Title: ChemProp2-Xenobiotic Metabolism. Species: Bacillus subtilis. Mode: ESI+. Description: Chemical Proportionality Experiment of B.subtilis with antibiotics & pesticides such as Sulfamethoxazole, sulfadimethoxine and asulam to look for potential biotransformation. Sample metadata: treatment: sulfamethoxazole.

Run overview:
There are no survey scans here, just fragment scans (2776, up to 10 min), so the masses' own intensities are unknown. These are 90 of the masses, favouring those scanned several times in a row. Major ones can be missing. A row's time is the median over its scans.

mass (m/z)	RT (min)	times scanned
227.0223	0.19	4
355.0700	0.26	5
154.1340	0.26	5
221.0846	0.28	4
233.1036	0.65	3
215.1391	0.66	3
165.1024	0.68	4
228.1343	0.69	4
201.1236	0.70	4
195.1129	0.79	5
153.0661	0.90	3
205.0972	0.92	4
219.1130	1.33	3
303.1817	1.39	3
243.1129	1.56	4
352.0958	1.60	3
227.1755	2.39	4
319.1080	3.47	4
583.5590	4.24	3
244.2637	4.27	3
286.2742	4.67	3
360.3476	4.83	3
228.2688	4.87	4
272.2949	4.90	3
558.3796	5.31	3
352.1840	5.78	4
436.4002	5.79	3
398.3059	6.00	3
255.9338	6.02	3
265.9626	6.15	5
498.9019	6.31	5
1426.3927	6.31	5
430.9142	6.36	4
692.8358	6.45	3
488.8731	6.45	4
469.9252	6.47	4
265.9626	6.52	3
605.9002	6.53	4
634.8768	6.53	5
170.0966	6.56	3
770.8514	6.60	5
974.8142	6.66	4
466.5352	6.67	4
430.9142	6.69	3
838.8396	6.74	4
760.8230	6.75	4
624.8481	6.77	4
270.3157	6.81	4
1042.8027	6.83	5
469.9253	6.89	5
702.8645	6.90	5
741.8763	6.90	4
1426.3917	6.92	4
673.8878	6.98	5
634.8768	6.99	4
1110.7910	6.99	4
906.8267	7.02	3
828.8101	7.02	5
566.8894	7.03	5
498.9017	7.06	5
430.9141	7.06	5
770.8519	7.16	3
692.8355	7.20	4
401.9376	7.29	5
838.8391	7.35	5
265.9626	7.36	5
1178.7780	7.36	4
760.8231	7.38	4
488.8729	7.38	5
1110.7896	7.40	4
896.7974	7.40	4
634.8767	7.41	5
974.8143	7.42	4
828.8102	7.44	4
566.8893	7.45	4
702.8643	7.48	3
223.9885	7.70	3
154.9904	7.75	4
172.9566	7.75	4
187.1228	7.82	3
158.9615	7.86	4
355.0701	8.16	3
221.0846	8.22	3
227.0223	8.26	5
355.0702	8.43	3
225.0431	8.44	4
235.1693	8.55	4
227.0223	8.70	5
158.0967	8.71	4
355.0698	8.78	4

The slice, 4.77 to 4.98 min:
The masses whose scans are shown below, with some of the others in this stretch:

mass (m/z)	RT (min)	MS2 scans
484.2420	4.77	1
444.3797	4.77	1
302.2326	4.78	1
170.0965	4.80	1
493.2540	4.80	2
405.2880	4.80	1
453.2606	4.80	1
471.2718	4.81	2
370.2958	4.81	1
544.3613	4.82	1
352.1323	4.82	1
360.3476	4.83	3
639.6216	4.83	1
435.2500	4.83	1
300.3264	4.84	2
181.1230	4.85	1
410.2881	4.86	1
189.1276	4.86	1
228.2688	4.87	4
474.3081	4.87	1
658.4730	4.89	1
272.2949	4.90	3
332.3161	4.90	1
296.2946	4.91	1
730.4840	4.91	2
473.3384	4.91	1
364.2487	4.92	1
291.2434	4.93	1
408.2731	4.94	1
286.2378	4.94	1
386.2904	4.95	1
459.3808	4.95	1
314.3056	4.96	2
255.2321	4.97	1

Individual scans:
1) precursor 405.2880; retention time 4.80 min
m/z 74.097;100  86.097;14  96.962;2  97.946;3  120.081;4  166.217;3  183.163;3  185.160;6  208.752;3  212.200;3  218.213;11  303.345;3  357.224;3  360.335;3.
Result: Fragments with one fitting formula: 86.097 C5H12N+, 74.097 C4H12N+. Ranked ion formulas (unconfirmed): C20H42N2O4P+ 0.08. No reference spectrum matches.

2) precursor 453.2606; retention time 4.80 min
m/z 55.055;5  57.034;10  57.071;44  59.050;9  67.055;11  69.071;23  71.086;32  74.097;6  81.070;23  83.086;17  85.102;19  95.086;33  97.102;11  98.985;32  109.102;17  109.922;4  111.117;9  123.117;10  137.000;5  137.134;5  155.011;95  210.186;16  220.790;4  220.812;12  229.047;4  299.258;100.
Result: Best ion formula, uncertain: C21H42O8P+. Estimated probability 0.70.
Peak assignments:
  55.055 C4H7+
  57.034 C3H5O+
  57.071 C4H9+
  59.050 C3H7O+
  67.055 C5H7+
  69.071 C5H9+
  71.086 C5H11+
  81.070 C6H9+
  83.086 C6H11+
  85.102 C6H13+
  95.086 C7H11+
  97.102 C7H13+
  98.985 H4O4P+
  109.102 C8H13+
  111.117 C8H15+
  123.117 C9H15+
  137.000 C3H6O4P+
  137.134 C10H17+
  155.011 C3H8O5P+
  229.047 C6H14O7P+
  299.258 C18H35O3+

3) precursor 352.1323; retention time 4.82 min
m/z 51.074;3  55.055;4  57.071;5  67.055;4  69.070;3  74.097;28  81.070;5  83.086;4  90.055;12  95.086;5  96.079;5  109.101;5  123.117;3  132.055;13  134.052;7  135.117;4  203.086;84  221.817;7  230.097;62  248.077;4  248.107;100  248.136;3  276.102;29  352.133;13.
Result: Fragments with one fitting formula: 109.101 C8H13+, 95.086 C7H11+, 90.055 C3H8NO2+, 81.070 C6H9+, 74.097 C4H12N+. Ranked ion formulas (unconfirmed): C16H22N3O4S+ 0.09. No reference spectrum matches.

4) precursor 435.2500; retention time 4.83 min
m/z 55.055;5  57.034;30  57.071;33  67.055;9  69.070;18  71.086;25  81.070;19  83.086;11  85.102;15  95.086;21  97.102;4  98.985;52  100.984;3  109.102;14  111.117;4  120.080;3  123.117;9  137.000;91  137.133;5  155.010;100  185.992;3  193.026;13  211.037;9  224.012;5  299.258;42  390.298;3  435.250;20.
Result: A weak lead: LPG 15:0, C21H43O9P, [M+H-2H2O]+. Estimated probability 0.64.
Peak assignments:
  55.055 C4H7+
  57.034 C3H5O+
  57.071 C4H9+
  67.055 C5H7+
  69.070 C5H9+
  71.086 C5H11+
  81.070 C6H9+
  83.086 C6H11+
  85.102 C6H13+
  95.086 C7H11+
  97.102 C7H13+
  98.985 H4O4P+
  109.102 C8H13+
  123.117 C9H15+
  137.000 C3H6O4P+
  137.133 C10H17+
  155.010 C3H8O5P+
  193.026 C6H10O5P+
  211.037 C6H12O6P+
  299.258 C18H35O3+
  435.250 C21H40O7P+ (precursor)

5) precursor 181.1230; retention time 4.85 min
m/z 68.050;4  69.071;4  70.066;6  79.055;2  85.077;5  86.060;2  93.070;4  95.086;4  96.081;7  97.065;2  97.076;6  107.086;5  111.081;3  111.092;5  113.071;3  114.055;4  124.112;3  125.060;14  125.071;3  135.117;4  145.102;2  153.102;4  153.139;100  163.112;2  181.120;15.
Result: Likely formula C11H16O2 ([M+H]+, ion C11H17O2+). Some main peaks are unassigned, so the spectrum may be mixed.

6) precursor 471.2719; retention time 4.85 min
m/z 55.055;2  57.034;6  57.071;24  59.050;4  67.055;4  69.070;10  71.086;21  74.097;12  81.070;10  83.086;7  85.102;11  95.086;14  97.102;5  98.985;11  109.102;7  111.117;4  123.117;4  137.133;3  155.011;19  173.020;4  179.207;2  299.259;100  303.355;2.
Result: Elutes with scan 4, and the two masses fit one molecule, C21H43O9P, as [M+H-2H2O]+ there and [M+H]+ here. [M+H]+ of LPG 15:0, C21H43O9P. Estimated probability 0.94.
Peak assignments:
  57.034 C3H5O+
  57.071 C4H9+
  59.050 C3H7O+
  69.070 C5H9+
  71.086 C5H11+
  81.070 C6H9+
  83.086 C6H11+
  85.102 C6H13+
  95.086 C7H11+
  97.102 C7H13+
  98.985 H4O4P+
  109.102 C8H13+
  155.011 C3H8O5P+
  299.259 C18H35O3+

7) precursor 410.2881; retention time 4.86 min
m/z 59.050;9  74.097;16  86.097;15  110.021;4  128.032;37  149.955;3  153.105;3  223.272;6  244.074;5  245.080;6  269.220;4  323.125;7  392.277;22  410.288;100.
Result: Likely formula C21H41NO5 ([M+Na]+, ion C21H41NNaO5+). Estimated probability 0.92. Likely class: Carboxylic acids and derivatives. Another ion of the same compound would help confirm this.
Peak assignments:
  59.050 C3H7O+
  74.097 C4H12N+
  86.097 C5H12N+
  110.021 C3H5NNaO2+
  128.032 C3H7NNaO3+
  410.288 C21H41NNaO5+ (precursor)

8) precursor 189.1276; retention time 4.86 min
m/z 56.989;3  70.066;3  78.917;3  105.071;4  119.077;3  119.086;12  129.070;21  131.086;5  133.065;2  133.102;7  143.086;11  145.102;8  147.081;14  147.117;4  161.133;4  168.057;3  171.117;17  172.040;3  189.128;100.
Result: Formula only (level 4): ion C13H17O+; adduct uncertain.
Peak assignments:
  105.071 C8H9+ loss of C5H8O
  119.086 C9H11+ loss of C4H6O
  129.070 C10H9+ loss of C3H8O
  131.086 C10H11+ loss of C3H6O
  133.065 C9H9O+ loss of C4H8
  133.102 C10H13+ loss of C3H4O
  143.086 C11H11+ loss of C2H6O
  145.102 C11H13+ loss of C2H4O
  147.081 C10H11O+ loss of C3H6
  147.117 C11H15+ loss of C2H2O
  161.133 C12H17+ loss of CO
  171.117 C13H15+ loss of H2O
  189.128 C13H17O+ (precursor)

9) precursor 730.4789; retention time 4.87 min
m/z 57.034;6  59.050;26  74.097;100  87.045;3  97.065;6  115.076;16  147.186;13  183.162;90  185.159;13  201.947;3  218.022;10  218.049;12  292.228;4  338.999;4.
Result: Fragments with one fitting formula: 97.065 C6H9O+, 74.097 C4H12N+. No confident formula. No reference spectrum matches.

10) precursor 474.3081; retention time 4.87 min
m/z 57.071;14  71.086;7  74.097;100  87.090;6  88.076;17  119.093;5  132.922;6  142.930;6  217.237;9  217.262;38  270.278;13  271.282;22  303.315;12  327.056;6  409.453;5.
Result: Fragments with one fitting formula: 88.076 C4H10NO+, 71.086 C5H11+. No confident formula. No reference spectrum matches.

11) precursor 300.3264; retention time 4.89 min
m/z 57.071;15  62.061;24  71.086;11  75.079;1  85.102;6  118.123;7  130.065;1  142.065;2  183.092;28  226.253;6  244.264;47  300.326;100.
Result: Likely formula C19H41NO ([M+H]+, ion C19H42NO+). Estimated probability 0.86. Likely class: Organonitrogen compounds.
Peak assignments:
  57.071 C4H9+
  62.061 C2H8NO+
  71.086 C5H11+
  85.102 C6H13+
  118.123 C6H16NO+
  226.253 C15H32N+ loss of C4H10O
  244.264 C15H34NO+ loss of C4H8
  300.326 C19H42NO+ (precursor)

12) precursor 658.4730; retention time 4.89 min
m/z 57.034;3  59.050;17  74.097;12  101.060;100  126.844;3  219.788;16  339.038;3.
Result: Likely formula C32H64O12 ([M+NH4]+, ion C32H68NO12+). Estimated probability 0.74.
Peak assignments:
  59.050 C3H7O+
  101.060 C5H9O2+
Ranked candidates for C32H64O12 [M+NH4]+:
  CC(=O)OC(C)COC(C)COC(C)COC(C)COC(C)COC(C)COC(C)COC(C)COC(C)COC(C)CO (in silico) 0.06
  CC(=O)OCC(C)OCC(C)OCC(C)OCC(C)OCC(C)OCC(C)OCC(C)OCC(C)OCC(C)OCC(C)O (in silico) 0.04
  CCC(=O)OCCOCC(C)OCC(C)OCC(C)OCC(C)OCC(C)OCC(C)OCC(C)OCC(C)OCC(C)O (in silico) 0.03
  not listed 0.87

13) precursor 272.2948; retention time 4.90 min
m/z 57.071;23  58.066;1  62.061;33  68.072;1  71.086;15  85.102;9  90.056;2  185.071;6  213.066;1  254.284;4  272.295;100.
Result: Likely formula C17H37NO ([M+H]+, ion C17H38NO+). Estimated probability 0.98.
Peak assignments:
  57.071 C4H9+
  62.061 C2H8NO+
  71.086 C5H11+
  85.102 C6H13+
  254.284 C17H36N+ loss of H2O
  272.295 C17H38NO+ (precursor)
Ranked candidates for C17H37NO [M+H]+:
  CCCCCCCCCCCCCC(C)NCCO (in silico) 0.12
  2-pentadecoxyethanamine, CCCCCCCCCCCCCCCOCCN 0.10
  not listed 0.78

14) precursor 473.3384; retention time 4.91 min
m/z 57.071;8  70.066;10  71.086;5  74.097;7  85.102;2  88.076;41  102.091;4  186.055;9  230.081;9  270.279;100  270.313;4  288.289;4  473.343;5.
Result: Fragments with one fitting formula: 88.076 C4H10NO+, 74.097 C4H12N+, 71.086 C5H11+. Ranked ion formulas (unconfirmed): C28H45N2O4+ 0.37. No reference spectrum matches.

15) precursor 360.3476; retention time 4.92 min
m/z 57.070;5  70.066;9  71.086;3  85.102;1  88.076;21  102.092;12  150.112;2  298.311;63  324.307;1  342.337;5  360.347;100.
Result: Likely formula C21H45NO3 ([M+H]+, ion C21H46NO3+). Estimated probability 0.99. Likely class: Organonitrogen compounds.
Peak assignments:
  57.070 C4H9+
  70.066 C4H8N+
  71.086 C5H11+
  88.076 C4H10NO+
  102.092 C5H12NO+
  298.311 C19H40NO+ loss of C2H6O2
  342.337 C21H44NO2+ loss of H2O
  360.347 C21H46NO3+ (precursor)
Ranked candidates for C21H45NO3 [M+H]+:
  CCCCCCCCCCCCCCCN(CCO)CCOCCO (in silico) 0.22
  not listed 0.78

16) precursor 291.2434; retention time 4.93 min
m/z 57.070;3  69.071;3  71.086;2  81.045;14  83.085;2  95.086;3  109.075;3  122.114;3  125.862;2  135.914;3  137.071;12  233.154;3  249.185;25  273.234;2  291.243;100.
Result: Fragments with one fitting formula: 137.071 C7H9N2O+, 95.086 C7H11+, 83.085 C6H11+, 81.045 C4H5N2+, 71.086 C5H11+, 57.070 C4H9+. No confident formula. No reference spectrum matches.

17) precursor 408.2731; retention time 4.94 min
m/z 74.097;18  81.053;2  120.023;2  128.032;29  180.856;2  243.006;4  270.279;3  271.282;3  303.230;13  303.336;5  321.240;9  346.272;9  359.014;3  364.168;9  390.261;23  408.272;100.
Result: Best ion formula, uncertain: C21H39NNaO5+. Estimated probability 0.64.
Peak assignments:
  74.097 C4H12N+
  128.032 C3H7NNaO3+
  270.279 C17H36NO+
  303.230 C18H32NaO2+
  321.240 C18H34NaO3+ loss of C3H5NO2
  346.272 C20H37NNaO2+ loss of CH2O3
  408.272 C21H39NNaO5+ (precursor)
Ranked candidates for C21H39NO5 [M+Na]+:
  CCCCCCCCCC(=O)CCCCCCCC(=O)NC(CO)C(=O)O (in silico) 0.05
  CCCCCCCCC(=O)CCCCCCCCC(=O)NC(CO)C(=O)O (in silico) 0.03
  Mycestericin E, CCCCCCC(=O)CCCCCCC=CCCC(O)C(N)(CO)C(=O)O 0.03
  CCCCCCCC(=O)CCCCCCCCCC(=O)NC(CO)C(=O)O (in silico) 0.03
  not listed 0.86

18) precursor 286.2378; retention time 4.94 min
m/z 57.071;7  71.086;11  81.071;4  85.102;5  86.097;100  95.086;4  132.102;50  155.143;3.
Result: [M+H]+ of C16H31NO3; a weak lead is 2-(decanoylamino)hexanoic acid, CCCCCCCCCC(=O)NC(CCCC)C(=O)O or something close to it. Estimated probability 0.51. Likely class: Carboxylic acids and derivatives.
Peak assignments:
  57.071 C4H9+
  71.086 C5H11+
  85.102 C6H13+
  86.097 C5H12N+
  95.086 C7H11+
  132.102 C6H14NO2+

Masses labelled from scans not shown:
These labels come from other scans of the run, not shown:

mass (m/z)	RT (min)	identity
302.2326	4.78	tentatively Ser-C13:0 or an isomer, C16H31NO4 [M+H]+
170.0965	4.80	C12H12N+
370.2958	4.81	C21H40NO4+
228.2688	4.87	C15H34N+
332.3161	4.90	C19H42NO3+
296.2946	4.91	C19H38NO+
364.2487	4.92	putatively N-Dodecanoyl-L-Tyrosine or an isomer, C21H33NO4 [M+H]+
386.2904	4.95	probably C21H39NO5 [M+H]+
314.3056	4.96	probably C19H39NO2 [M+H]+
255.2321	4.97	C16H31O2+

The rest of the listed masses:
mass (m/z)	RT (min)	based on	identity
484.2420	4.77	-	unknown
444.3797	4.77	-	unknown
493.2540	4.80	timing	probably [M+Na]+ of the molecule that gives 471.2718 (LPG 15:0)
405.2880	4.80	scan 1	unknown
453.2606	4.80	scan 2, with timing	probably [M+H-H2O]+ of the molecule that gives 471.2718 (LPG 15:0)
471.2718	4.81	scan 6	LPG 15:0, C21H43O9P [M+H]+
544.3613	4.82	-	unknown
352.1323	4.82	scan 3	unknown
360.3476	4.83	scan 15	probably C21H45NO3 [M+H]+
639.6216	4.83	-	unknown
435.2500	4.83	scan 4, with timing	probably [M+H-2H2O]+ of the molecule that gives 471.2718 (LPG 15:0)
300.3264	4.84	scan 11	probably C19H41NO [M+H]+
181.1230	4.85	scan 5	probably C11H16O2 [M+H]+ (the spectrum may be mixed)
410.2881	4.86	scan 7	probably C21H41NO5 [M+Na]+
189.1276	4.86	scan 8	C13H17O+
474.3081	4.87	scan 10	unknown
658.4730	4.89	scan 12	probably C32H64O12 [M+NH4]+
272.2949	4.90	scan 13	probably C17H37NO [M+H]+
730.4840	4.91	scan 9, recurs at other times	unknown (perhaps background, or a peak's tail)
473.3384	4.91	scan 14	unknown
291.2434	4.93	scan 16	unknown
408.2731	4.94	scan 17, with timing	probably [M+Na]+ of the molecule that gives 386.2904 (C21H39NO5)
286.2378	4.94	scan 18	tentatively 2-(decanoylamino)hexanoic acid or an isomer, C16H31NO3 [M+H]+
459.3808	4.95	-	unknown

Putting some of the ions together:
- At 4.81 min, 4 masses probably come from one molecule, LPG 15:0 (C21H43O9P): 471.2718 [M+H]+, 493.2540 [M+Na]+, 453.2606 [M+H-H2O]+ and 435.2500 [M+H-2H2O]+.
- At 4.95 min, 2 masses probably come from one molecule, C21H39NO5: 386.2904 [M+H]+ and 408.2731 [M+Na]+.